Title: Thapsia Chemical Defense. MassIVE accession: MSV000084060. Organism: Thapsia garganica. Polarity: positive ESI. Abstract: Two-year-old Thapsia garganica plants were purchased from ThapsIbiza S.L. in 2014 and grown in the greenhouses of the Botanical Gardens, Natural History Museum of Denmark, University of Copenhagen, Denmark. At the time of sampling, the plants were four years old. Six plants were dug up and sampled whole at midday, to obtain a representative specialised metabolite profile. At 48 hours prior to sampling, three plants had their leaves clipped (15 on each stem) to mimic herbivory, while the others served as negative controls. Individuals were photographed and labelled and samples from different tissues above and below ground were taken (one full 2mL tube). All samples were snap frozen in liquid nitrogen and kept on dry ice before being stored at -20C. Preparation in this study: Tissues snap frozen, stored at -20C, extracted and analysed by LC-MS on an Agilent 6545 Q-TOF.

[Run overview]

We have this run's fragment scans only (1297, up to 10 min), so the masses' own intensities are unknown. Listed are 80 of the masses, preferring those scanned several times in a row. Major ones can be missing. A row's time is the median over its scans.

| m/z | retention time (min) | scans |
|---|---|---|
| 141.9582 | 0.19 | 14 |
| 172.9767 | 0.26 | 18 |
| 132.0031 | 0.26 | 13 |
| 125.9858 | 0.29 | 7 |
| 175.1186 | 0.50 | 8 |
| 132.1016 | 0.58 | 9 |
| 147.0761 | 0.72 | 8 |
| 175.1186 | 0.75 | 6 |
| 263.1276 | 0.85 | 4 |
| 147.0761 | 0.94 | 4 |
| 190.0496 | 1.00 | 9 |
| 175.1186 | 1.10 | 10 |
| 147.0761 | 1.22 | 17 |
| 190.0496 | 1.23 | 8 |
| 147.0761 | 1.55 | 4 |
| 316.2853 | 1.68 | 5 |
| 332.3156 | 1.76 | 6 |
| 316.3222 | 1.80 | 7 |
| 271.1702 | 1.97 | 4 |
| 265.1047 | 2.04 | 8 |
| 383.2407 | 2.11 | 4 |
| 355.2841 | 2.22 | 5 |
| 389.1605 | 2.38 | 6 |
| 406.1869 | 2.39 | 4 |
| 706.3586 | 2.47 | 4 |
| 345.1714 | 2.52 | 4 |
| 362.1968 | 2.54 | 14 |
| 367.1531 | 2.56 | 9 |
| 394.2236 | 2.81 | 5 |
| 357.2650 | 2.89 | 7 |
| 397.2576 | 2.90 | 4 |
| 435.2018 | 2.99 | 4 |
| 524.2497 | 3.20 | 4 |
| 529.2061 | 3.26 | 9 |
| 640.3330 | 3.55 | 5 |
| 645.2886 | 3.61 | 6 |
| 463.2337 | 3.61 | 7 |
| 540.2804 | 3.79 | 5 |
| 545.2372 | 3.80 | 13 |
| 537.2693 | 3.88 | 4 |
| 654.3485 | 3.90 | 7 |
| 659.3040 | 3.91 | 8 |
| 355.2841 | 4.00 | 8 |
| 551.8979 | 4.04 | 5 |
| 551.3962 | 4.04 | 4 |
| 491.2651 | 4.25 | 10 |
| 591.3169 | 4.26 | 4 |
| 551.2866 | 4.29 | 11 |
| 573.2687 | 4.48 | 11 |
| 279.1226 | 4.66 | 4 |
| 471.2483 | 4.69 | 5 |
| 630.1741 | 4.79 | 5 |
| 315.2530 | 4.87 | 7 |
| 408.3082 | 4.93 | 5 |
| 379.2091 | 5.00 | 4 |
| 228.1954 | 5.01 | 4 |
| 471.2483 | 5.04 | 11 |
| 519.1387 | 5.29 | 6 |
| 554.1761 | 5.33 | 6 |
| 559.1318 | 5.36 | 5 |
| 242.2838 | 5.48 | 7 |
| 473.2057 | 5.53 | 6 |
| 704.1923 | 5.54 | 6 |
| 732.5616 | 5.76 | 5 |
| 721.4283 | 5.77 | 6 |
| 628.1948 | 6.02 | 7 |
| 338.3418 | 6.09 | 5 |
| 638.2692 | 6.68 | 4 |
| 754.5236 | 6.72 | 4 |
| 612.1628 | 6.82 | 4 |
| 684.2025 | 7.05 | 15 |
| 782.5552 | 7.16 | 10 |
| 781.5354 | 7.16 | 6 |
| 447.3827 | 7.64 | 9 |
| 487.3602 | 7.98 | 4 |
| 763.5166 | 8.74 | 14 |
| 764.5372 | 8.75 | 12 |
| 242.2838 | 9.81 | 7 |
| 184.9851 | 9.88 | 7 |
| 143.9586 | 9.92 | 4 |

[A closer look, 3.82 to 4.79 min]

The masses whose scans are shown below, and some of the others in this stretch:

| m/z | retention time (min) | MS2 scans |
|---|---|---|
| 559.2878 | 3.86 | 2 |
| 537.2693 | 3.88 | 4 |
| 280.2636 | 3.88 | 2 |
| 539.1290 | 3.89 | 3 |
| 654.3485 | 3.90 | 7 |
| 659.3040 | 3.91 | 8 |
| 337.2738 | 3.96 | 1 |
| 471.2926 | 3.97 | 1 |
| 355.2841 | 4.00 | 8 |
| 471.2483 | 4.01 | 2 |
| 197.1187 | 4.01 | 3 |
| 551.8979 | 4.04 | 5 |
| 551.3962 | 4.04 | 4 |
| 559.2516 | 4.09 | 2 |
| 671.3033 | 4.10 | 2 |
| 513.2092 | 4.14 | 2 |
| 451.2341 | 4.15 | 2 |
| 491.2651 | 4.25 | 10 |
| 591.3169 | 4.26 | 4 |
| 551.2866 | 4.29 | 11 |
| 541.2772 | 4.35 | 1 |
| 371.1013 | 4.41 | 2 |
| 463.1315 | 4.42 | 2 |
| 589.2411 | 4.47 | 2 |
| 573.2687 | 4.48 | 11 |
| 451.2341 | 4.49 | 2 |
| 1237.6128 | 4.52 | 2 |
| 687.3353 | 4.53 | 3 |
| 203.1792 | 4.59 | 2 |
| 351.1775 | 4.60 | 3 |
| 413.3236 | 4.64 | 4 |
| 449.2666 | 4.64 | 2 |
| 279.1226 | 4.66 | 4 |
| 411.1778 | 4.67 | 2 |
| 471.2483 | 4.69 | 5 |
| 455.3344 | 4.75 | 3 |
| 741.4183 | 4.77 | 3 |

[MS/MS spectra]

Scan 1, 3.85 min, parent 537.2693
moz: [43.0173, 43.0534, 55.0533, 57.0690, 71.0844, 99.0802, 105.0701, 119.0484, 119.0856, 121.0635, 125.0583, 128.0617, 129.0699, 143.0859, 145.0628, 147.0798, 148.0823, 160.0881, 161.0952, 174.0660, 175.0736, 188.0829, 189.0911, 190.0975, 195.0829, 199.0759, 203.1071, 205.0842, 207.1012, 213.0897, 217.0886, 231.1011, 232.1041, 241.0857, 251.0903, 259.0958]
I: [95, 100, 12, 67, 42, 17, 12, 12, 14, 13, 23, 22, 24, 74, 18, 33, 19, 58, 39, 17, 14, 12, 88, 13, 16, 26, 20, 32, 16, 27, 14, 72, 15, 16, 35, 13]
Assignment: Ion formula C28H41O10+; adduct and structure open.
Annotated peaks:
- 43.0173 = C2H3O+
- 43.0534 = C3H7+
- 55.0533 = C4H7+
- 57.0690 = C4H9+
- 71.0844 = C5H11+
- 99.0802 = C6H11O+
- 105.0701 = C8H9+
- 119.0484 = C8H7O+
- 119.0856 = C9H11+
- 121.0635 = C8H9O+
- 128.0617 = C10H8+•
- 129.0699 = C10H9+
- 143.0859 = C11H11+
- 147.0798 = C10H11O+
- 160.0881 = C11H12O+•
- 161.0952 = C11H13O+
- 188.0829 = C12H12O2+•
- 189.0911 = C12H13O2+
- 190.0975 = C12H14O2+•
- 199.0759 = C13H11O2+
- 203.1071 = C13H15O2+
- 207.1012 = C12H15O3+
- 213.0897 = C14H13O2+
- 231.1011 = C14H15O3+
- 241.0857 = C15H13O3+
- 251.0903 = C13H15O5+
- 259.0958 = C15H15O4+

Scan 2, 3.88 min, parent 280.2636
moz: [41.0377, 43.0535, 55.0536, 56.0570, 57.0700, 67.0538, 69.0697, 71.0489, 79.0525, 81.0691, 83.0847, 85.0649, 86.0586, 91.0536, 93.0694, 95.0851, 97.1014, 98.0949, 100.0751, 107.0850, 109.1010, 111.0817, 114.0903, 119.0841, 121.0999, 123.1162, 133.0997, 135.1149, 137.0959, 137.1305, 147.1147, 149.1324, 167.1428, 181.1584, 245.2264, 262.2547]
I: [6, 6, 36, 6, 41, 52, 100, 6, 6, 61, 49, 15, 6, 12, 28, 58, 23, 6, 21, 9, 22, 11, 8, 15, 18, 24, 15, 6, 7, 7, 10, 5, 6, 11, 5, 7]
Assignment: Ion formula C18H34NO+; adduct and structure open. Likely class: Fatty Acyls.
Annotated peaks:
- 41.0377 = C3H5+
- 43.0535 = C3H7+
- 55.0536 = C4H7+
- 57.0700 = C4H9+
- 67.0538 = C5H7+
- 69.0697 = C5H9+
- 71.0489 = C4H7O+
- 81.0691 = C6H9+ (loss of C12H25NO)
- 83.0847 = C6H11+ (loss of C12H23NO)
- 85.0649 = C5H9O+ (loss of C13H25N)
- 91.0536 = C7H7+
- 93.0694 = C7H9+ (loss of C11H25NO)
- 95.0851 = C7H11+ (loss of C11H23NO)
- 97.1014 = C7H13+ (loss of C11H21NO)
- 100.0751 = C5H10NO+ (loss of C13H24)
- 107.0850 = C8H11+ (loss of C10H23NO)
- 109.1010 = C8H13+ (loss of C10H21NO)
- 114.0903 = C6H12NO+ (loss of C12H22)
- 123.1162 = C9H15+ (loss of C9H19NO)
- 137.0959 = C9H13O+ (loss of C9H21N)
- 149.1324 = C11H17+ (loss of C7H17NO)
- 167.1428 = C11H19O+ (loss of C7H15N)
- 181.1584 = C12H21O+ (loss of C6H13N)
- 245.2264 = C18H29+ (loss of H2O + NH3)

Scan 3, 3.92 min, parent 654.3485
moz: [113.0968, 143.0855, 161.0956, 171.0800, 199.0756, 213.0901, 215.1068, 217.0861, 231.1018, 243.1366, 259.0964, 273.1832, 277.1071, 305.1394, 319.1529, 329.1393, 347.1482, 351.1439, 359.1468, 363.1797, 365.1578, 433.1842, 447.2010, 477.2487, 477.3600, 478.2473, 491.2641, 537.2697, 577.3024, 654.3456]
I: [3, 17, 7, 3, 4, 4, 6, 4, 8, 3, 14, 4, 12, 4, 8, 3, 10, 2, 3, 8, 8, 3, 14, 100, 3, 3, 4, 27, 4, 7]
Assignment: Ion C33H52NO12+, likely [M+NH4]+ of C33H48O12; structure open. Likely class: Carboxylic acids and derivatives.
Annotated peaks:
- 143.0855 = C11H11+
- 161.0956 = C11H13O+
- 199.0756 = C13H11O2+
- 215.1068 = C14H15O2+
- 231.1018 = C14H15O3+
- 259.0964 = C15H15O4+
- 277.1071 = C15H17O5+
- 305.1394 = C17H21O5+
- 319.1529 = C18H23O5+
- 347.1482 = C19H23O6+
- 363.1797 = C20H27O6+
- 365.1578 = C19H25O7+
- 447.2010 = C24H31O8+
- 477.2487 = C26H37O8+ (loss of C7H15NO4)
- 491.2641 = C27H39O8+ (loss of C6H13NO4)
- 537.2697 = C28H41O10+ (loss of C5H11NO2)
- 577.3024 = C31H45O10+ (loss of C2H7NO2)
- 654.3456 = C33H52NO12+ precursor
Structure candidates for C33H48O12 [M+NH4]+, most likely first:
- CC=C(C)C(=O)OC1C(C)=C2C(C1OC(=O)CCCCCC)C(C)(OC(C)=O)CC(OC(=O)CCC)C1(O)C2OC(=O)C1(C)O (in silico): 13%
- CC=C(C)C(=O)OC1C(C)=C2C(C1OC(=O)CCCCCCC)C(C)(OC(C)=O)CC(OC(=O)CC)C1(O)C2OC(=O)C1(C)O: 7%
- CC=C(C)C(=O)OC1C(C)=C2C(C1OC(=O)CCCCC)C(C)(OC(C)=O)CC(OC(=O)CCC)C1(O)C2OC2OCOC21C: 4%
- none of these: 76%

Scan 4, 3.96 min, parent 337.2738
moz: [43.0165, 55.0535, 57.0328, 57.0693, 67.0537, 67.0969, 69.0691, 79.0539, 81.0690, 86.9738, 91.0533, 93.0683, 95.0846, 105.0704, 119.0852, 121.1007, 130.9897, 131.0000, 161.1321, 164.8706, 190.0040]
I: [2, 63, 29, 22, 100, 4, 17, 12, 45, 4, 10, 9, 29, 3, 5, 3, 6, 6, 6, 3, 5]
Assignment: Ion formula C21H37O3+; adduct and structure open.
Annotated peaks:
- 55.0535 = C4H7+
- 57.0328 = C3H5O+
- 57.0693 = C4H9+
- 67.0537 = C5H7+
- 69.0691 = C5H9+
- 79.0539 = C6H7+
- 81.0690 = C6H9+
- 91.0533 = C7H7+
- 95.0846 = C7H11+
- 119.0852 = C9H11+
- 161.1321 = C12H17+ (loss of C9H20O3)

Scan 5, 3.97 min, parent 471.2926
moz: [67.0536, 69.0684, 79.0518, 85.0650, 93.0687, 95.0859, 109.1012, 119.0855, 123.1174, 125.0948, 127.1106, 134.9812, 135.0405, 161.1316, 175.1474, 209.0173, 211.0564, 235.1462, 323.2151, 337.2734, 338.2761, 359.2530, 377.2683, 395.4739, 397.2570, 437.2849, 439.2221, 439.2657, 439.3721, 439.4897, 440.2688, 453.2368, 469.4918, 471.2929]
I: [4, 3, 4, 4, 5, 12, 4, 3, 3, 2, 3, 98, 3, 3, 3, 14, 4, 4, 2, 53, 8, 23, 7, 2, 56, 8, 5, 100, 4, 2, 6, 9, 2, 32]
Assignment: Mass differences fit CH4O to 439.2657. Small ions: 95.0859 C7H11+, 93.0687 C7H9+.

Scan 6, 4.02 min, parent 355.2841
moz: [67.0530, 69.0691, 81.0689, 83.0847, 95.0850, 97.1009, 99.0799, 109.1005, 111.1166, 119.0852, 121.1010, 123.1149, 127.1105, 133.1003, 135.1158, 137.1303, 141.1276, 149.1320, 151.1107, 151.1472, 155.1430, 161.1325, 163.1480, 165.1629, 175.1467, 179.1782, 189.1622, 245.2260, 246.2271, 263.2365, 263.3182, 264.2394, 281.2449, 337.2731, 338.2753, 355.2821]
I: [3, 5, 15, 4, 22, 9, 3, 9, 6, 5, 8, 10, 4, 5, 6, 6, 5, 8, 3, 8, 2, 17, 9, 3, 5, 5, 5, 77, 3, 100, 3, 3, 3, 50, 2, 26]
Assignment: MG 18:2, C21H38O4, [M+H]+ (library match). (monoacylglycerol).
Annotated peaks:
- 81.0689 = C6H9+
- 83.0847 = C6H11+
- 95.0850 = C7H11+
- 97.1009 = C7H13+
- 99.0799 = C6H11O+
- 109.1005 = C8H13+
- 111.1166 = C8H15+
- 119.0852 = C9H11+
- 121.1010 = C9H13+
- 133.1003 = C10H13+
- 135.1158 = C10H15+
- 141.1276 = C9H17O+
- 149.1320 = C11H17+
- 151.1107 = C10H15O+
- 151.1472 = C11H19+
- 155.1430 = C10H19O+
- 161.1325 = C12H17+
- 163.1480 = C12H19+ (loss of C9H20O4)
- 165.1629 = C12H21+ (loss of C9H18O4)
- 175.1467 = C13H19+
- 179.1782 = C13H23+ (loss of C8H16O4)
- 245.2260 = C18H29+
- 263.2365 = C18H31O+ (loss of C3H8O3)
- 337.2731 = C21H37O3+ (loss of H2O)
- 355.2821 = C21H39O4+ precursor

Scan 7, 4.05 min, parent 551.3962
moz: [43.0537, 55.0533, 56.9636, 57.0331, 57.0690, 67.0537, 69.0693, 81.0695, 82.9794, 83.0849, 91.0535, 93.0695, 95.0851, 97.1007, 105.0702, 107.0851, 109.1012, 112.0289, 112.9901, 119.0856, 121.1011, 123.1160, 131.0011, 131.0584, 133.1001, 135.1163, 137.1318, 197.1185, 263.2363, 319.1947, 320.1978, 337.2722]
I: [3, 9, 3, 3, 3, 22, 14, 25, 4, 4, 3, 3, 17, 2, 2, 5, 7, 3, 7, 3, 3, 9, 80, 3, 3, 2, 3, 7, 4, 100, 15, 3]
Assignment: Small ions: 123.1160 C9H15+, 109.1012 C8H13+, 107.0851 C8H11+, 95.0851 C7H11+, 81.0695 C6H9+, 69.0693 C5H9+, 67.0537 C5H7+, 55.0533 C4H7+.

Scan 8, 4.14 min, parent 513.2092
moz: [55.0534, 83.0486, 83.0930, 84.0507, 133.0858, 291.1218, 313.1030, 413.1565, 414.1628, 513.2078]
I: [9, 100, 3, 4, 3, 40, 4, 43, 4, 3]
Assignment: Ion C26H34NaO9+, likely [M+Na]+ of C26H34O9; structure open. Likely class: Benzodioxoles.
Annotated peaks:
- 55.0534 = C4H7+
- 83.0486 = C5H7O+
- 291.1218 = C16H19O5+
- 513.2078 = C26H34NaO9+ precursor

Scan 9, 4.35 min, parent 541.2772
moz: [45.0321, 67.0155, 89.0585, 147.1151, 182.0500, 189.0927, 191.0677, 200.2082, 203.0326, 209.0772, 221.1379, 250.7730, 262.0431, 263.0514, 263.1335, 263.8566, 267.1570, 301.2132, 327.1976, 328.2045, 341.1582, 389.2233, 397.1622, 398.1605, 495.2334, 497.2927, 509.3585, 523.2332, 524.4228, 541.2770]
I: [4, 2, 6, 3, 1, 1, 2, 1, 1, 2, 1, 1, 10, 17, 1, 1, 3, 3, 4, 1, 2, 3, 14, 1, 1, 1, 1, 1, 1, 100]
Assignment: Tentative composition C29H42NaO8+.
Annotated peaks:
- 67.0155 = C2H4NaO+
- 191.0677 = C9H12NaO3+
- 203.0326 = C11H7O4+
- 209.0772 = C9H14NaO4+
- 262.0431 = C11H11NaO6+•
- 263.0514 = C11H12NaO6+
- 301.2132 = C18H30NaO2+
- 397.1622 = C21H26NaO6+ (loss of C8H16O2)
- 495.2334 = C27H36NaO7+ (loss of C2H6O)
- 541.2770 = C29H42NaO8+ precursor

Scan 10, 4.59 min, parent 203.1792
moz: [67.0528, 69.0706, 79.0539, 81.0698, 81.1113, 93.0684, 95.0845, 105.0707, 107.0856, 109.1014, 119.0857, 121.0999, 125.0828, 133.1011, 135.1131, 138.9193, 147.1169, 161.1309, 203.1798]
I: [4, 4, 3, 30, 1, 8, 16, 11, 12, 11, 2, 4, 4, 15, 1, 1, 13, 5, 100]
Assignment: Ion formula C15H23+; adduct and structure open.
Annotated peaks:
- 69.0706 = C5H9+ (loss of C10H14)
- 79.0539 = C6H7+ (loss of C9H16)
- 81.0698 = C6H9+ (loss of C9H14)
- 95.0845 = C7H11+ (loss of C8H12)
- 107.0856 = C8H11+ (loss of C7H12)
- 109.1014 = C8H13+ (loss of C7H10)
- 119.0857 = C9H11+ (loss of C6H12)
- 133.1011 = C10H13+ (loss of C5H10)
- 147.1169 = C11H15+ (loss of C4H8)
- 203.1798 = C15H23+ precursor

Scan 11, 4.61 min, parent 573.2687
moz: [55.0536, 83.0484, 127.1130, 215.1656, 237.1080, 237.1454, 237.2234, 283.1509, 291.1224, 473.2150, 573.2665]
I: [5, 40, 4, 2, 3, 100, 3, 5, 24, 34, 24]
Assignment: Likely Neohelmanthicin B, CC=C(C)C(=O)OC(c1cc(OC)c2c(c1)OCO2)C(C)OC(=O)C(C)(O)C(C)OC(=O)CCCCCCC (C29H42O10, [M+Na]+). Likely class: Benzodioxoles.
Annotated peaks:
- 55.0536 = C4H7+
- 83.0484 = C5H7O+ (*C(=O)C(C)=CC)
- 237.1454 = C12H22NaO3+
- 283.1509 = C13H24NaO5+
- 291.1224 = C16H19O5+ (*C(C)C(OC(=O)C(C)=CC)c1cc(OC)c2c(c1)OCO2)
- 573.2665 = C29H42NaO10+ precursor
Structure candidates for C29H42O10 [M+Na]+, most likely first:
- Neohelmanthicin B, CC=C(C)C(=O)OC(c1cc(OC)c2c(c1)OCO2)C(C)OC(=O)C(C)(O)C(C)OC(=O)CCCCCCC: 71%
- none of these: 29%

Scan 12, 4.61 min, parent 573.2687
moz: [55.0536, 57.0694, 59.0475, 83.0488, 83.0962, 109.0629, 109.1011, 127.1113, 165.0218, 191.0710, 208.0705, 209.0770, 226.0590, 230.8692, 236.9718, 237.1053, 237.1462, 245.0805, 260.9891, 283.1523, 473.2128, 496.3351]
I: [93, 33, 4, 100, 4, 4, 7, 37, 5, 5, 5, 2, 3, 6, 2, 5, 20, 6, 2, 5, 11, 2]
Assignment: Likely Neohelmanthicin B, CC=C(C)C(=O)OC(c1cc(OC)c2c(c1)OCO2)C(C)OC(=O)C(C)(O)C(C)OC(=O)CCCCCCC (C29H42O10, [M+Na]+).
Annotated peaks:
- 55.0536 = C4H7+
- 57.0694 = C4H9+
- 83.0488 = C5H7O+ (*C(=O)C(C)=CC)
- 109.1011 = C8H13+
- 127.1113 = C8H15O+ (*C(=O)CCCCCCC)
- 191.0710 = C11H11O3+
- 237.1462 = C12H22NaO3+
- 245.0805 = C14H13O4+
- 473.2128 = C24H34NaO8+ (loss of C5H8O2)
Structure candidates for C29H42O10 [M+Na]+, most likely first:
- Neohelmanthicin B, CC=C(C)C(=O)OC(c1cc(OC)c2c(c1)OCO2)C(C)OC(=O)C(C)(O)C(C)OC(=O)CCCCCCC: 75%
- none of these: 25%

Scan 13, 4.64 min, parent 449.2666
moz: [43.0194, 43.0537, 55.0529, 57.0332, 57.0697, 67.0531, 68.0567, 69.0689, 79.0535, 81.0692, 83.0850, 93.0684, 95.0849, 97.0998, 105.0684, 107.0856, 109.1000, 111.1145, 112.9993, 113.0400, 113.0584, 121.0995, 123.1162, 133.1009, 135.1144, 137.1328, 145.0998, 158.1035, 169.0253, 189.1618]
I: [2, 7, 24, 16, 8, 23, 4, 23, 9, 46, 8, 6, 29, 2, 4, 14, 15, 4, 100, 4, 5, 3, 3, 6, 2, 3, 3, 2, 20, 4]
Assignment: Tentatively CCCCCC=CCC=CCCCCCCCC(=O)OCC(O)COP(=O)(O)OC or a related isomer (C22H41O7P, [M+H]+). Likely class: Glycerophospholipids.
Annotated peaks:
- 43.0537 = C3H7+
- 57.0332 = C3H5O+
- 57.0697 = C4H9+
- 69.0689 = C5H9+
- 79.0535 = C6H7+
- 81.0692 = C6H9+
- 83.0850 = C6H11+
- 95.0849 = C7H11+
- 107.0856 = C8H11+
- 109.1000 = C8H13+
- 112.9993 = CH6O4P+
- 133.1009 = C10H13+
- 169.0253 = C4H10O5P+
Structure candidates for C22H41O7P [M+H]+, most likely first:
- CCCCCC=CCC=CCCCCCCCC(=O)OCC(O)COP(=O)(O)OC: 46%
- none of these: 54%

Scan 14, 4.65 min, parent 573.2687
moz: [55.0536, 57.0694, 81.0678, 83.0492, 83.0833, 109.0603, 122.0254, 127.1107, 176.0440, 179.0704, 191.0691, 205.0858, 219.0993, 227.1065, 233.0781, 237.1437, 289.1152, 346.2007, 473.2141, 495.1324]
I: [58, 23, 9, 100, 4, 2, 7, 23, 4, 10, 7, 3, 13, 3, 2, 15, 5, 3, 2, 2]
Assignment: Likely Neohelmanthicin B, CC=C(C)C(=O)OC(c1cc(OC)c2c(c1)OCO2)C(C)OC(=O)C(C)(O)C(C)OC(=O)CCCCCCC (C29H42O10, [M+Na]+).
Annotated peaks:
- 55.0536 = C4H7+
- 57.0694 = C4H9+
- 83.0492 = C5H7O+ (*C(=O)C(C)=CC)
- 127.1107 = C8H15O+ (*C(=O)CCCCCCC)
- 179.0704 = C10H11O3+
- 191.0691 = C11H11O3+
- 219.0993 = C11H16NaO3+
Structure candidates for C29H42O10 [M+Na]+, most likely first:
- Neohelmanthicin B, CC=C(C)C(=O)OC(c1cc(OC)c2c(c1)OCO2)C(C)OC(=O)C(C)(O)C(C)OC(=O)CCCCCCC: 75%
- none of these: 25%

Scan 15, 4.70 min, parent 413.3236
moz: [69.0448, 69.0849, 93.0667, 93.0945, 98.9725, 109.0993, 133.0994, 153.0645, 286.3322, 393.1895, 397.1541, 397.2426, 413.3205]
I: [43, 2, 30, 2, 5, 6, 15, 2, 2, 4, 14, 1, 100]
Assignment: Tentative composition C22H46NaO5+. This scan alone may not settle the call.

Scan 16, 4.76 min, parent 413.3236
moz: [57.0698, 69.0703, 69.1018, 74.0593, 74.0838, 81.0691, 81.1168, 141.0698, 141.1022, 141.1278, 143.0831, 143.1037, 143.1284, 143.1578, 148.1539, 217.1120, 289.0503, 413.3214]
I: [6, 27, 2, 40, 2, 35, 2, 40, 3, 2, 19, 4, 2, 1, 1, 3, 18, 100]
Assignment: Tentative composition C22H46NaO5+. This scan alone may not settle the call.

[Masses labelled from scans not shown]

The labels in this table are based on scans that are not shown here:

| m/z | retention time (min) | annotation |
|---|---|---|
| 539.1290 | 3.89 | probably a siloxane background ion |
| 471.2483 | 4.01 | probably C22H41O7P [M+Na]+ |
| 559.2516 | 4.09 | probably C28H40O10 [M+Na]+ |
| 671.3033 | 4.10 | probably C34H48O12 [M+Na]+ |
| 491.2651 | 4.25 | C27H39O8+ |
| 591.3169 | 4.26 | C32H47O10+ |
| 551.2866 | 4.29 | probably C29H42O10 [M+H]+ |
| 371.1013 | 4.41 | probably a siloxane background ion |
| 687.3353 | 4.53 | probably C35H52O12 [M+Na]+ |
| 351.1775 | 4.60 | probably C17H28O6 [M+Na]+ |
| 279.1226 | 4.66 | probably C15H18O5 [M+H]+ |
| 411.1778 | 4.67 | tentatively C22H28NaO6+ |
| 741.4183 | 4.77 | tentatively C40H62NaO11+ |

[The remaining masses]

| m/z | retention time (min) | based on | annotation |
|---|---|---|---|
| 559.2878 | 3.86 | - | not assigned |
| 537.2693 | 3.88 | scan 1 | C28H41O10+ |
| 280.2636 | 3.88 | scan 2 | C18H34NO+ |
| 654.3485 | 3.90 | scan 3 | probably C33H48O12 [M+NH4]+ |
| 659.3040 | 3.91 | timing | probably [M+Na]+ of the molecule that gives 654.3485 (C33H48O12) |
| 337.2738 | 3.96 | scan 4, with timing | probably [M+H-H2O]+ of the molecule that gives 355.2841 (putatively MG 18:2) |
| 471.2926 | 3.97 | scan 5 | not assigned |
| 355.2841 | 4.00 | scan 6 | putatively MG 18:2, C21H38O4 [M+H]+ |
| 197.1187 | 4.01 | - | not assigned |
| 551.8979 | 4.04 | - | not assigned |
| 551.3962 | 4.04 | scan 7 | not assigned |
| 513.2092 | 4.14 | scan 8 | probably C26H34O9 [M+Na]+ |
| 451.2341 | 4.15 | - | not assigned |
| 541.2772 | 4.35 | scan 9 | tentatively C29H42NaO8+ |
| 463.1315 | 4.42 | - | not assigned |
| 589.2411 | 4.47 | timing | probably [M+K]+ of the molecule that gives 573.2687 (likely Neohelmanthicin B) |
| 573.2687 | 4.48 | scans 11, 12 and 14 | likely Neohelmanthicin B, C29H42O10 [M+Na]+ |
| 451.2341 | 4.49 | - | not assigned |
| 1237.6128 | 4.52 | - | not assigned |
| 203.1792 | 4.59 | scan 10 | C15H23+ |
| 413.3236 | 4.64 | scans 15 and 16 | tentatively C22H46NaO5+ |
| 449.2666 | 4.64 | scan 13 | tentatively CCCCCC=CCC=CCCCCCCCC(=O)OCC(O)COP(=O)(O)OC or an isomer, C22H41O7P [M+H]+ |
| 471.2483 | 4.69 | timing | probably [M+Na]+ of the molecule that gives 449.2666 (tentatively CCCCCC=CCC=CCCCCCCCC(=O)OCC(O)COP(=O)(O)OC or an isomer) |
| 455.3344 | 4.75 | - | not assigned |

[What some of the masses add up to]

- At 3.90 min, 2 masses probably come from one molecule, C33H48O12: 654.3485 [M+NH4]+ and 659.3040 [M+Na]+.
- At 4.00 min, 2 masses probably come from one molecule, putatively MG 18:2 (C21H38O4): 355.2841 [M+H]+ and 337.2738 [M+H-H2O]+.
- At 4.48 min, 2 masses probably come from one molecule, likely Neohelmanthicin B (C29H42O10): 573.2687 [M+Na]+ and 589.2411 [M+K]+.
- At 4.64 min, 2 masses probably come from one molecule, tentatively CCCCCC=CCC=CCCCCCCCC(=O)OCC(O)COP(=O)(O)OC or an isomer (C22H41O7P): 449.2666 [M+H]+ and 471.2483 [M+Na]+.